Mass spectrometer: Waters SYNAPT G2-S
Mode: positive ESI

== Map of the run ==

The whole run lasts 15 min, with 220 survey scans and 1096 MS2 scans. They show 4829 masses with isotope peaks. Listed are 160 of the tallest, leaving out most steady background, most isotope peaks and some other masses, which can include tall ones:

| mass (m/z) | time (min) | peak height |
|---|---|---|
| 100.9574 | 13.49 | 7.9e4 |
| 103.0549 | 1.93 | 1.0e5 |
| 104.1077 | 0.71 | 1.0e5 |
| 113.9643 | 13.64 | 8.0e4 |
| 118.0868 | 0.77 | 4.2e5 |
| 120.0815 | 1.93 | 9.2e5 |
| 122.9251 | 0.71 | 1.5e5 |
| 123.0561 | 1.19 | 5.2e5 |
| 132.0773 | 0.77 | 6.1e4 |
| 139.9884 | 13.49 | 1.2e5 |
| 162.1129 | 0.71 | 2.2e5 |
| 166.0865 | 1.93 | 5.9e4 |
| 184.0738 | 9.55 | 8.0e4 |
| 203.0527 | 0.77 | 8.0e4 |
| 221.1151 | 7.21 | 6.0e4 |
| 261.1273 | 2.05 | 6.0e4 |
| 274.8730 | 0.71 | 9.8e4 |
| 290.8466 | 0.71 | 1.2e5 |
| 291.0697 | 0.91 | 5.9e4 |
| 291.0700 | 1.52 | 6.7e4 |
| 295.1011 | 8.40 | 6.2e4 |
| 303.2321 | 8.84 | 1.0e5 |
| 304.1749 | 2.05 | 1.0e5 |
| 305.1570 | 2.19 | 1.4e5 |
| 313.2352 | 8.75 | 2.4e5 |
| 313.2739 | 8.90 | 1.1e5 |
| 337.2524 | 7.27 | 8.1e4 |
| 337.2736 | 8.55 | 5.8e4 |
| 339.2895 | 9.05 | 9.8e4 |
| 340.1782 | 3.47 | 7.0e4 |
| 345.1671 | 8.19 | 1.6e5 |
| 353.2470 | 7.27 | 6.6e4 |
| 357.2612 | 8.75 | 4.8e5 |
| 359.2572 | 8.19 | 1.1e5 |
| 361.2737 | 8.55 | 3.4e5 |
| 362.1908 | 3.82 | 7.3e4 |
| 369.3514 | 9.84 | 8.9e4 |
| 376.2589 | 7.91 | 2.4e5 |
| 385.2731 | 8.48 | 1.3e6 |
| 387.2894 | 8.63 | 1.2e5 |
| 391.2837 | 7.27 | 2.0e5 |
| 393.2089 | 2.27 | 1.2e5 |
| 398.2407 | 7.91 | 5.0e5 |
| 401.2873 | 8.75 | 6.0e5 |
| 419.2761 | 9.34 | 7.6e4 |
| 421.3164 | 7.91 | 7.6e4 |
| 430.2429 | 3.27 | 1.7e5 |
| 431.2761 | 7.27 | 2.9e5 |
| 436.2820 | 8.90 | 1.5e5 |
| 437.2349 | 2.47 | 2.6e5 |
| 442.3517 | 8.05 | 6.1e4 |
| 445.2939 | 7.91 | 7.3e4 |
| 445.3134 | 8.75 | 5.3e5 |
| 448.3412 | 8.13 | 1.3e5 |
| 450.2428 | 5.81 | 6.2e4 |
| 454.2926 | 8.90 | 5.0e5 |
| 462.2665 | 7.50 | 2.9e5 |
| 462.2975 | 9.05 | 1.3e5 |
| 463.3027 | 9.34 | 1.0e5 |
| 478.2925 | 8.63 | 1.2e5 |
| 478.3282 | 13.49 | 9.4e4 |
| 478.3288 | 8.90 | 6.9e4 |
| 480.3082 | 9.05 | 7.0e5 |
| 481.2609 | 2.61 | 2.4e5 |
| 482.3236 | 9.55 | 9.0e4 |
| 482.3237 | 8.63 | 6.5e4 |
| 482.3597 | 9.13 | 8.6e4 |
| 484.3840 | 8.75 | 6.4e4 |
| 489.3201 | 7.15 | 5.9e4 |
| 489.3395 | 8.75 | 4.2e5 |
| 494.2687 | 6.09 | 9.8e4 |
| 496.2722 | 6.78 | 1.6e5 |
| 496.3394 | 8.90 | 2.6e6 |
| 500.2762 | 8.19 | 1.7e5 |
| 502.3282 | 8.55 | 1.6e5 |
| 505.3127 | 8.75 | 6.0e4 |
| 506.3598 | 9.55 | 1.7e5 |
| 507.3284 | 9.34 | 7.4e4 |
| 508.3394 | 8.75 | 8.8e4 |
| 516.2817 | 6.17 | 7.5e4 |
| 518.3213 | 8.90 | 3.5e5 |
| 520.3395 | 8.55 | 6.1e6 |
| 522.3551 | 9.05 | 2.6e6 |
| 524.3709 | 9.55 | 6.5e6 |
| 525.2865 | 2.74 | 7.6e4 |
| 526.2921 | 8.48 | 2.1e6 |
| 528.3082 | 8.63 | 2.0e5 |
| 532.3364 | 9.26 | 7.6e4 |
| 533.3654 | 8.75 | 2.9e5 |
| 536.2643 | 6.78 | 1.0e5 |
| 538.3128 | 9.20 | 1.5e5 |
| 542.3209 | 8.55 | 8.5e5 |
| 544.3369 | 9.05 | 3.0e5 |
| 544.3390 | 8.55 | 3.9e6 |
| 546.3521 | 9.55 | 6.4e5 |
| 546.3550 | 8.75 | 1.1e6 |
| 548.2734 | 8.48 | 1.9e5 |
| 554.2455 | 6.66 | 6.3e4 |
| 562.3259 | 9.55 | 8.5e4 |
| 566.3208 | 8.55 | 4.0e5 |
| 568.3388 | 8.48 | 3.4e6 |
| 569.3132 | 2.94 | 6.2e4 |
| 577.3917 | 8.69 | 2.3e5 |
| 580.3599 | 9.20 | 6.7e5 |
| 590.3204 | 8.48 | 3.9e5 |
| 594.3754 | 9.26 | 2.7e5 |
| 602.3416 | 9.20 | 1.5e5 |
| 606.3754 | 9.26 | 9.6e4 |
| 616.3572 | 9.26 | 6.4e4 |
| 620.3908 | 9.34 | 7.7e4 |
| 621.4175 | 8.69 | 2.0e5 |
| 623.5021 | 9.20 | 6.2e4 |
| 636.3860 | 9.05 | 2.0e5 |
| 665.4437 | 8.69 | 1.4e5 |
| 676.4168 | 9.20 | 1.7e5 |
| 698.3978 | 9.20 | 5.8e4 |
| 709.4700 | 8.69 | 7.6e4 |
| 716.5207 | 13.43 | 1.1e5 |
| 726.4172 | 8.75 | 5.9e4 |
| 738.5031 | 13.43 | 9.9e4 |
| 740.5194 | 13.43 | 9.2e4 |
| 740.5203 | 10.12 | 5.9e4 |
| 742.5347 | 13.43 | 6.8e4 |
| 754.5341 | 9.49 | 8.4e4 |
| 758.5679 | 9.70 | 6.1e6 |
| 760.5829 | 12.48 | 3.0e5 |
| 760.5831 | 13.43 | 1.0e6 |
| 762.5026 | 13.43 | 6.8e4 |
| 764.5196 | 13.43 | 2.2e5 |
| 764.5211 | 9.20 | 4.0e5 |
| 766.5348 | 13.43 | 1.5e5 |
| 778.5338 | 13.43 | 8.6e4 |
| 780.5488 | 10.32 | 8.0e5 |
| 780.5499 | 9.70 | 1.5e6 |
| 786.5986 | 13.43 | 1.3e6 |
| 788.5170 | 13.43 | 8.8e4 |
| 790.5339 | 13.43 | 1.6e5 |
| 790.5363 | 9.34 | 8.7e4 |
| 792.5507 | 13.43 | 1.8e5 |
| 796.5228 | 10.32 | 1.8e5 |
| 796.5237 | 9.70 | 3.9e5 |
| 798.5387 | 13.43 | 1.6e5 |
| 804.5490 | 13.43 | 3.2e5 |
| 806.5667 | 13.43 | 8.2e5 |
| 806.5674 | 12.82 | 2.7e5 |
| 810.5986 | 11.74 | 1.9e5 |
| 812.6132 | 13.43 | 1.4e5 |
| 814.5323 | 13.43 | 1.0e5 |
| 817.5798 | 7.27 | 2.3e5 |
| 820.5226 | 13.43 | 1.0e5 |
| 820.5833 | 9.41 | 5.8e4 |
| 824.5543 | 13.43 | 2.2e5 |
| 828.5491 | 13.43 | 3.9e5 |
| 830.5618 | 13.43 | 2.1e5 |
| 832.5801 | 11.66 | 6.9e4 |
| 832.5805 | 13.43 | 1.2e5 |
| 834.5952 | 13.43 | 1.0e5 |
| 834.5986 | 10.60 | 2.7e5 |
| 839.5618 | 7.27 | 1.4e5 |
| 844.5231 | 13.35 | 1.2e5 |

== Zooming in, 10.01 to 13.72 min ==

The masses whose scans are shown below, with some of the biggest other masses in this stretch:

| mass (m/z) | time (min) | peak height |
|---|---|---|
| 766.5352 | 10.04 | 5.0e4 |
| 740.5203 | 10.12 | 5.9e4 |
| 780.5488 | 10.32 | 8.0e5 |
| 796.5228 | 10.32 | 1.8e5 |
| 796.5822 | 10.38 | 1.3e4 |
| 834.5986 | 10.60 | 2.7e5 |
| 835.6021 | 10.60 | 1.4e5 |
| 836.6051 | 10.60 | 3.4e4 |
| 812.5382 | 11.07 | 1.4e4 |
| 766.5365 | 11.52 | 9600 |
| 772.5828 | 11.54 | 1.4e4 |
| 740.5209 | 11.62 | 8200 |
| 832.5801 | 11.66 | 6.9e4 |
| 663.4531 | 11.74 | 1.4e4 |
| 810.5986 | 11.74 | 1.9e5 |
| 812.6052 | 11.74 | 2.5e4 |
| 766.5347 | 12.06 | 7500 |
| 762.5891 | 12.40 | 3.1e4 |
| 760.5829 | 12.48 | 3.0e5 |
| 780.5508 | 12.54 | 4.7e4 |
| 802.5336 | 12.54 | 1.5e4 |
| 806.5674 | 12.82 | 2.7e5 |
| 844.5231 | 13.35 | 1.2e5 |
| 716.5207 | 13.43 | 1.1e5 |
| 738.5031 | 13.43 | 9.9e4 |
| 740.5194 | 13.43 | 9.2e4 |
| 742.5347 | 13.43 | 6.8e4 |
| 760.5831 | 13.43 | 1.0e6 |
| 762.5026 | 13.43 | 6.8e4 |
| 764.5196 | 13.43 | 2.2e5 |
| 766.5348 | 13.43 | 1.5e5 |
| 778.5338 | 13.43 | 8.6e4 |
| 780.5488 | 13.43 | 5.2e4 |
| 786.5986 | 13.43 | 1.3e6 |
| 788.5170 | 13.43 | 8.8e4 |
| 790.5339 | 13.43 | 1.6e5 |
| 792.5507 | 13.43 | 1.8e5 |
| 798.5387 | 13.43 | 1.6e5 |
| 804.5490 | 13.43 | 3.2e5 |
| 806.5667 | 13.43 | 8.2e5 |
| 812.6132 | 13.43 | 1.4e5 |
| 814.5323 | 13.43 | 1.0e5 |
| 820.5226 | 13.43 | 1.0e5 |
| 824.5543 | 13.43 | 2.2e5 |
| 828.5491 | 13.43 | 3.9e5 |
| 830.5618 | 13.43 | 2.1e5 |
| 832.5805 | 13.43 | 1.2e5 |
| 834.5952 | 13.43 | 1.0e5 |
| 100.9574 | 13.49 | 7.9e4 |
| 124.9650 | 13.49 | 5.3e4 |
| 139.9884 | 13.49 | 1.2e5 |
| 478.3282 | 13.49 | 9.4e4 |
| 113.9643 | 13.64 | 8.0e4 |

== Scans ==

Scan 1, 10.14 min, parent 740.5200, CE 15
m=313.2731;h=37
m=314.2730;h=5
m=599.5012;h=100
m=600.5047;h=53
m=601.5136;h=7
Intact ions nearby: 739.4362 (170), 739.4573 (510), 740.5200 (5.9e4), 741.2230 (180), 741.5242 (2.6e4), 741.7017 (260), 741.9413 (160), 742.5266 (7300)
C41H74NO8P, seen as [M+H]+: PE 36:4. Class: phosphatidylethanolamine.
Fragment ions: 600.5047 C38H66NO4+ loss of C3H9O4P

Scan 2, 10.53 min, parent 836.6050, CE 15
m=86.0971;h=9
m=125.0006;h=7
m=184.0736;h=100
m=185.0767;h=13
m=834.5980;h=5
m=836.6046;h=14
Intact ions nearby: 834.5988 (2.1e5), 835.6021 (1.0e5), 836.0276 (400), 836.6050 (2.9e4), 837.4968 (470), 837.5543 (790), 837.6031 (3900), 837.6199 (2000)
A weak lead: PC 40:6, C48H84NO8P, [M+H]+. The selected precursor is its M+2 isotope peak. Confidence 0.58.

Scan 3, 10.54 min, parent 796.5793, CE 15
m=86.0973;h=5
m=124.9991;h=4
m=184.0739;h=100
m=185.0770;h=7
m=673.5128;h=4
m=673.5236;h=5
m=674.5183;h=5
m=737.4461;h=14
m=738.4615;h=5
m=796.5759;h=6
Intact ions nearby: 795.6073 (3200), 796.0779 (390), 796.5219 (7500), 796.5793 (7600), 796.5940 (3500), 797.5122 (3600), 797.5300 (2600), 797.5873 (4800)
Ion C45H83NO8P+, likely [M+H]+ of C45H82NO8P; structure open. Confidence 0.83. Likely class: Glycerophospholipids. The spectrum may be mixed.
Fragment ions: 184.0739 C5H15NO4P+ | 86.0973 C5H12N+

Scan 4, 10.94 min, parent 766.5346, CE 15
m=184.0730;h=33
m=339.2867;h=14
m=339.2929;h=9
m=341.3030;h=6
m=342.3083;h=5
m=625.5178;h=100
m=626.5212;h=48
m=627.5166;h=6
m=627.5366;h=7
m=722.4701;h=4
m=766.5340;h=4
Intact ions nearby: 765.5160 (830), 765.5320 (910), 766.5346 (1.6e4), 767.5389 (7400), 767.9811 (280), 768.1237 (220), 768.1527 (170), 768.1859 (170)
The ion is C43H77NO8P+.

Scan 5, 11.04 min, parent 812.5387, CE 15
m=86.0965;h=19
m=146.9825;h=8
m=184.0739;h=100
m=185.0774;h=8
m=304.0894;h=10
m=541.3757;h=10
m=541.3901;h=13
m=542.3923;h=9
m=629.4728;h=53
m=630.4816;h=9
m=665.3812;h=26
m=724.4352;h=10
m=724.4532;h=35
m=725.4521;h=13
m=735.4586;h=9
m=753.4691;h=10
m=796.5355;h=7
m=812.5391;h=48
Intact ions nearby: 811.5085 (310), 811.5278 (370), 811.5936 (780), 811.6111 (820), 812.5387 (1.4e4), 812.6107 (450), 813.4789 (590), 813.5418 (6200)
The ion is C42H80NNaO10P+. Confidence 0.92. Likely class: Glycerophospholipids. Another ion of the same compound would help confirm this.
Fragment ions: 812.5391 C42H80NNaO10P+ precursor | 753.4691 C39H71NaO10P+ loss of C3H9N | 724.4532 C37H68NNaO9P+ loss of C5H12O | 146.9825 C2H5NaO4P+ | 86.0965 C5H12N+

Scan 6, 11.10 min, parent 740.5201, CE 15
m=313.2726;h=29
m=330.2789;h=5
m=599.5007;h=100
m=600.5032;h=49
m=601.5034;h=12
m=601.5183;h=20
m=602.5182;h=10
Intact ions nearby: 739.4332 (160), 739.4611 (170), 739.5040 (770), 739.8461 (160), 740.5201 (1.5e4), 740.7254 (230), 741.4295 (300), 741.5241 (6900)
A weak lead: PE 36:4, C41H74NO8P, [M+H]+. Confidence 0.55.
Fragment ions: 602.5182 C38H68NO4+ loss of C3H7O4P

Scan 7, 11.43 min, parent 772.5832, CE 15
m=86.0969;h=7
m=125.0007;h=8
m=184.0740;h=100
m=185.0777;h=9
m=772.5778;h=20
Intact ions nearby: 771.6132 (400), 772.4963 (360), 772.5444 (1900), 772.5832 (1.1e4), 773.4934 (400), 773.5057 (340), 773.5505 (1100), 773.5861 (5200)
The ion is C43H83NO8P+. Confidence 1.00. Likely class: Glycerophospholipids.
Fragment ions: 184.0740 C5H15NO4P+ | 125.0007 C2H6O4P+ | 86.0969 C5H12N+

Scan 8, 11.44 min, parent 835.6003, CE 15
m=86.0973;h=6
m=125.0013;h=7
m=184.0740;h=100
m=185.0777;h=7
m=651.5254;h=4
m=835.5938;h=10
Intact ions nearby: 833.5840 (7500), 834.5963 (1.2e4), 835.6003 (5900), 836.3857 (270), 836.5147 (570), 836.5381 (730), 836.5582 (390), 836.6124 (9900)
A weak lead: PC 40:6, C48H84NO8P, [M+H]+. The selected precursor is its M+1 isotope peak. Confidence 0.66.

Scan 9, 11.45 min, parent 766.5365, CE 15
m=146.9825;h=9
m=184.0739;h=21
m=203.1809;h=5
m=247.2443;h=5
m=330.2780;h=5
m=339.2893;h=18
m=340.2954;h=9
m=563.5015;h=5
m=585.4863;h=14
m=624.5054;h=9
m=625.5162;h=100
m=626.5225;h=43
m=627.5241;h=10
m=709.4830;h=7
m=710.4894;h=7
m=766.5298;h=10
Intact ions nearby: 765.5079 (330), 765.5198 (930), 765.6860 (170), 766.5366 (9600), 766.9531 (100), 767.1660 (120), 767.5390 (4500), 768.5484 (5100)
The ion is C43H77NO8P+. Confidence 0.99. Likely class: Glycerophospholipids.
Fragment ions: 709.4830 C40H70O8P+ loss of C3H7N | 247.2443 C18H31+ | 203.1809 C15H23+ | 184.0739 C5H15NO4P+

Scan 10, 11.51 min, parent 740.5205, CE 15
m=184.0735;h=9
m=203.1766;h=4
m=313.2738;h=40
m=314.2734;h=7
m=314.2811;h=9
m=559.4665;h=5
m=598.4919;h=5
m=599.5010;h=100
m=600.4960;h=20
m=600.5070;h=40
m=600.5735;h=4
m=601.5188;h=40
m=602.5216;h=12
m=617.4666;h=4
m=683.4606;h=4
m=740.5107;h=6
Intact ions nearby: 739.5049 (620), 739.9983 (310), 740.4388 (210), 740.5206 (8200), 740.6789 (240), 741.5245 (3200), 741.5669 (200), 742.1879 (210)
The ion is C41H75NO8P+. Confidence 1.00. Likely class: Glycerophospholipids.
Fragment ions: 600.5735 C40H74NO2+ loss of CHO6P | 184.0735 C5H15NO4P+

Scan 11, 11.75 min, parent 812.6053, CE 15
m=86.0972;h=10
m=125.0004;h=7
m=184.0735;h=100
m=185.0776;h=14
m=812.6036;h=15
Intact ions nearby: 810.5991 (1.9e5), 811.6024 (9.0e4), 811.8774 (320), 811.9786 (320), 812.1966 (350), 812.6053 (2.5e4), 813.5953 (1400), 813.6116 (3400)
A weak lead: PC 38:4, C46H84NO8P, [M+H]+. The selected precursor is its M+2 isotope peak. Confidence 0.69.

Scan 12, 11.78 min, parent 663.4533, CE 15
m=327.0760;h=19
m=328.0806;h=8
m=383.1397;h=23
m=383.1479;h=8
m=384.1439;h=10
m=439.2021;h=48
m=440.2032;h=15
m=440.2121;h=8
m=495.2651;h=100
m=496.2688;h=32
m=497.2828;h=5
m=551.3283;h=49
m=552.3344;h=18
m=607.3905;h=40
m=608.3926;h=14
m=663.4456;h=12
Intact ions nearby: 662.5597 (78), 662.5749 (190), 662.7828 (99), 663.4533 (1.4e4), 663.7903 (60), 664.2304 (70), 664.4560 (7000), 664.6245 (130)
The ion is C42H64O4P+. This scan alone may not settle the call.

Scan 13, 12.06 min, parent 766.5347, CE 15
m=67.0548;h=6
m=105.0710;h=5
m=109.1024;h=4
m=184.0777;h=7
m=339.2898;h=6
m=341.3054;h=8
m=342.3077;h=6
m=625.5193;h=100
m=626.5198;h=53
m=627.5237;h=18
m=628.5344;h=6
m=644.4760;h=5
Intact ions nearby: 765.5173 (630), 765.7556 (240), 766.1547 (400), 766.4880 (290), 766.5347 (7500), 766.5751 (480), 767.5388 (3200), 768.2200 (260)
Best ion formula, uncertain: C43H77NO8P+.

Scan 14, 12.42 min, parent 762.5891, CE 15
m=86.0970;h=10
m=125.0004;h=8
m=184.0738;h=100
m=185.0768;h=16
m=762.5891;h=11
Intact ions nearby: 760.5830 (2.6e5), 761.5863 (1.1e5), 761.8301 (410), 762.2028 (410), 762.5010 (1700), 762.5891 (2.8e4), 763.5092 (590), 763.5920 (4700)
Likely the lipid PC 34:1 (C42H82NO8P, [M+H]+). The selected precursor is its M+2 isotope peak. Confidence 0.84.

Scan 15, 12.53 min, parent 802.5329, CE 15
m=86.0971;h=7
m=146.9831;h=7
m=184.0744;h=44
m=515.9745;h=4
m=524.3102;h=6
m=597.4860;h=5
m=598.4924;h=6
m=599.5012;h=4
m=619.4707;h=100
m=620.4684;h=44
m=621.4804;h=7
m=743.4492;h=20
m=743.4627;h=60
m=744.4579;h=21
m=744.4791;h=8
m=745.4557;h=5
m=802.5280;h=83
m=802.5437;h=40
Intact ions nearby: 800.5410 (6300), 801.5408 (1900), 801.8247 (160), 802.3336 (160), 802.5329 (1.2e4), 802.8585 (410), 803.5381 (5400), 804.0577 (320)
Losses from the precursor: C3H9N to 743.4627. No confident formula. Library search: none.

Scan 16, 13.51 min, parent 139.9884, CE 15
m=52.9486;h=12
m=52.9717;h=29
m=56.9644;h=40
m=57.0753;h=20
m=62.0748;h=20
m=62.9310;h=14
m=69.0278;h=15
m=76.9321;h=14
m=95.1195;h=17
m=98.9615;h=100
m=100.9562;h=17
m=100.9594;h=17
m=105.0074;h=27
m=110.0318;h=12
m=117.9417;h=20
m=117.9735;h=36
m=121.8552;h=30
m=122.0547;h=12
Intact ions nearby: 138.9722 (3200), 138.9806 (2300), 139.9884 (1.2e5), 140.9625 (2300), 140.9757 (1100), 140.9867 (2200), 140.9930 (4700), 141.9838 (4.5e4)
Reads as inorganic or metal-containing ion. This scan alone may not settle the call. Confidence 0.78.

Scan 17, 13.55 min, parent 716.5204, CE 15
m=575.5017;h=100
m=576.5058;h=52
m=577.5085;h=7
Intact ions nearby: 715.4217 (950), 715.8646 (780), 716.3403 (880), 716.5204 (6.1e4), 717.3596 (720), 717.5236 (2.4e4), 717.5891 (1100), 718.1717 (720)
The ion is C39H75NO8P+.

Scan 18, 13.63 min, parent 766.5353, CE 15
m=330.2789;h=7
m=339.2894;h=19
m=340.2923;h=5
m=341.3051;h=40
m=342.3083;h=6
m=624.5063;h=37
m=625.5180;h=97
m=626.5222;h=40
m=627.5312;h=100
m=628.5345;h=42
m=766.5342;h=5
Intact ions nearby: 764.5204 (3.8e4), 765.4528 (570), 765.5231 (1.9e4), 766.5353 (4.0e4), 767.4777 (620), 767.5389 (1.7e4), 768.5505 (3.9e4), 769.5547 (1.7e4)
Level 3: PE 38:5 | C43H76NO8P | [M+H]+.

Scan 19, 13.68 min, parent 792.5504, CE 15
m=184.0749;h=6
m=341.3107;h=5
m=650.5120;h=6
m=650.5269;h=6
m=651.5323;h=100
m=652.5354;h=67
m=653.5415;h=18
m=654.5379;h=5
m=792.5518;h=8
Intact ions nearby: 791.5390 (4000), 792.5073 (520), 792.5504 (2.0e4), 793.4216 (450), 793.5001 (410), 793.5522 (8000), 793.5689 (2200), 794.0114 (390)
The ion is C45H79NO8P+. Confidence 1.00. Likely class: Glycerophospholipids.
Fragment ions: 792.5518 C45H79NO8P+ precursor | 652.5354 C42H70NO4+ loss of C3H9O4P | 184.0749 C5H15NO4P+

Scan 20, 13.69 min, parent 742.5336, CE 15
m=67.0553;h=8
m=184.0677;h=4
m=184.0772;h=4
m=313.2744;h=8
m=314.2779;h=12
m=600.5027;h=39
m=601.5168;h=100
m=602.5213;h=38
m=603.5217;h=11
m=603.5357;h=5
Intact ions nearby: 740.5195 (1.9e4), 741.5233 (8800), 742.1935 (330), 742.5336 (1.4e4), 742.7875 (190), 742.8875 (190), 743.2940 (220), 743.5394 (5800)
Likely the lipid PE 36:3 (C41H76NO8P, [M+H]+). This scan alone may not settle the call. Confidence 0.90.
Fragment ions: 603.5357 C39H71O4+ loss of C2H6NO4P | 600.5027 C38H66NO4+ | 313.2744 C19H37O3+ | 184.0772 C12H10NO+ | 67.0553 C5H7+

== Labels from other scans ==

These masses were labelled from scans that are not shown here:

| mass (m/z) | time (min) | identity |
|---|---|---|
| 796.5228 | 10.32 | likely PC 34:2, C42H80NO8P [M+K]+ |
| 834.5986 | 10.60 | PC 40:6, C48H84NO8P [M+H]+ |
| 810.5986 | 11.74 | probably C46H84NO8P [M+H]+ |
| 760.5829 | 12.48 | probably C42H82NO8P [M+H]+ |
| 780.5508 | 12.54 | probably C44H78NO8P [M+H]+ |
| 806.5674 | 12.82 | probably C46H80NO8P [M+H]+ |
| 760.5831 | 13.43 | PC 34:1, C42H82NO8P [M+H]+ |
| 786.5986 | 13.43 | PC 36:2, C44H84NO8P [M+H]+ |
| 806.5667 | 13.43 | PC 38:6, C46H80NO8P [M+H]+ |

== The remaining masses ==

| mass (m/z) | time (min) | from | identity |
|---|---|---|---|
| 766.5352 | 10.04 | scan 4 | probably C43H77NO8P+ |
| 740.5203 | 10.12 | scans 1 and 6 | putatively PE 36:4, C41H74NO8P [M+H]+ |
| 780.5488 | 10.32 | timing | probably [M+Na]+ of the molecule that gives 796.5228 (likely PC 34:2) |
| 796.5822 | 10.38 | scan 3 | probably C45H82NO8P [M+H]+ (the spectrum may be mixed) |
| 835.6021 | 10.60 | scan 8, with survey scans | probably an isotope peak of 834.5986 |
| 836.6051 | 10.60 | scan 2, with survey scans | probably an isotope peak of 834.5986 |
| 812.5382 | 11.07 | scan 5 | probably C42H80NNaO10P+ |
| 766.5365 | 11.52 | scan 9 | C43H77NO8P+ |
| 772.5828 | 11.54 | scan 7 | C43H83NO8P+ |
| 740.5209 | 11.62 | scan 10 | C41H75NO8P+ |
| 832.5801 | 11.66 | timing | probably [M+Na]+ of the molecule that gives 810.5986 (C46H84NO8P) |
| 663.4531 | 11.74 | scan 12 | probably C42H64O4P+ |
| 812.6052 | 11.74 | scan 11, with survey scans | probably an isotope peak of 810.5986 |
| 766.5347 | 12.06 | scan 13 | tentatively C43H77NO8P+ |
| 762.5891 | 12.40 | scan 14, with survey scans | probably an isotope peak of 760.5829 |
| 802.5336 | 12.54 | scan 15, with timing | probably [M+Na]+ of the molecule that gives 780.5508 (C44H78NO8P) |
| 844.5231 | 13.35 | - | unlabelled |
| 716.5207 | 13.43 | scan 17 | probably C39H75NO8P+ |
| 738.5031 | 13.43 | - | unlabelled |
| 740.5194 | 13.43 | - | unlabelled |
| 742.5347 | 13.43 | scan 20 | likely PE 36:3, C41H76NO8P [M+H]+ |
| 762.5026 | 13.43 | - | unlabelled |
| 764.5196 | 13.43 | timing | probably [M+Na]+ of the molecule that gives 742.5347 (likely PE 36:3) |
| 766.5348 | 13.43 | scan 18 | PE 38:5, C43H76NO8P [M+H]+ |
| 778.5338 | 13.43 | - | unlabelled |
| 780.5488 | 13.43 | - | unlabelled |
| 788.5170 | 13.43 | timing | probably [M+Na]+ of the molecule that gives 766.5348 (PE 38:5) |
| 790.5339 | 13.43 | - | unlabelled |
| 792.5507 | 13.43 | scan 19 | C45H79NO8P+ |
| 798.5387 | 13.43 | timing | probably [M+K]+ of the molecule that gives 760.5831 (PC 34:1) |
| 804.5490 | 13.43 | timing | probably [M+2Na-H]+ of the molecule that gives 760.5831 (PC 34:1) |
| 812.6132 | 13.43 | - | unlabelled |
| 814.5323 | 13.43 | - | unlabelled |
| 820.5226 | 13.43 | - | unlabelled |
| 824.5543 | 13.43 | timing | probably [M+K]+ of the molecule that gives 786.5986 (PC 36:2) |
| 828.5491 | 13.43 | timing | probably [M+Na]+ of the molecule that gives 806.5667 (PC 38:6) |
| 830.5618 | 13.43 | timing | probably [M+2Na-H]+ of the molecule that gives 786.5986 (PC 36:2) |
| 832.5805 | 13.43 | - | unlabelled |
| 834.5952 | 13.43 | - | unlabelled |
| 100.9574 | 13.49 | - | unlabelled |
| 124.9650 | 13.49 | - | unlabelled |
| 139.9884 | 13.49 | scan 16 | probably an inorganic or metal-containing ion |
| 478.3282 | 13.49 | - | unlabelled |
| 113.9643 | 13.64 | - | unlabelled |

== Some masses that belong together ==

- At 10.32 min, 2 masses probably come from one molecule, likely PC 34:2 (C42H80NO8P): 796.5228 [M+K]+ and 780.5488 [M+Na]+.
- At 11.74 min, 2 masses probably come from one molecule, C46H84NO8P: 810.5986 [M+H]+ and 832.5801 [M+Na]+.
- At 12.54 min, 2 masses probably come from one molecule, C44H78NO8P: 780.5508 [M+H]+ and 802.5336 [M+Na]+.
- At 13.43 min, 2 masses probably come from one molecule, PE 38:5 (C43H76NO8P): 766.5348 [M+H]+ and 788.5170 [M+Na]+.
- At 13.43 min, 2 masses probably come from one molecule, likely PE 36:3 (C41H76NO8P): 742.5347 [M+H]+ and 764.5196 [M+Na]+.
- At 13.43 min, 3 masses probably come from one molecule, PC 36:2 (C44H84NO8P): 786.5986 [M+H]+, 824.5543 [M+K]+ and 830.5618 [M+2Na-H]+.
- At 13.43 min, 3 masses probably come from one molecule, PC 34:1 (C42H82NO8P): 760.5831 [M+H]+, 798.5387 [M+K]+ and 804.5490 [M+2Na-H]+.
- At 13.43 min, 2 masses probably come from one molecule, PC 38:6 (C46H80NO8P): 806.5667 [M+H]+ and 828.5491 [M+Na]+.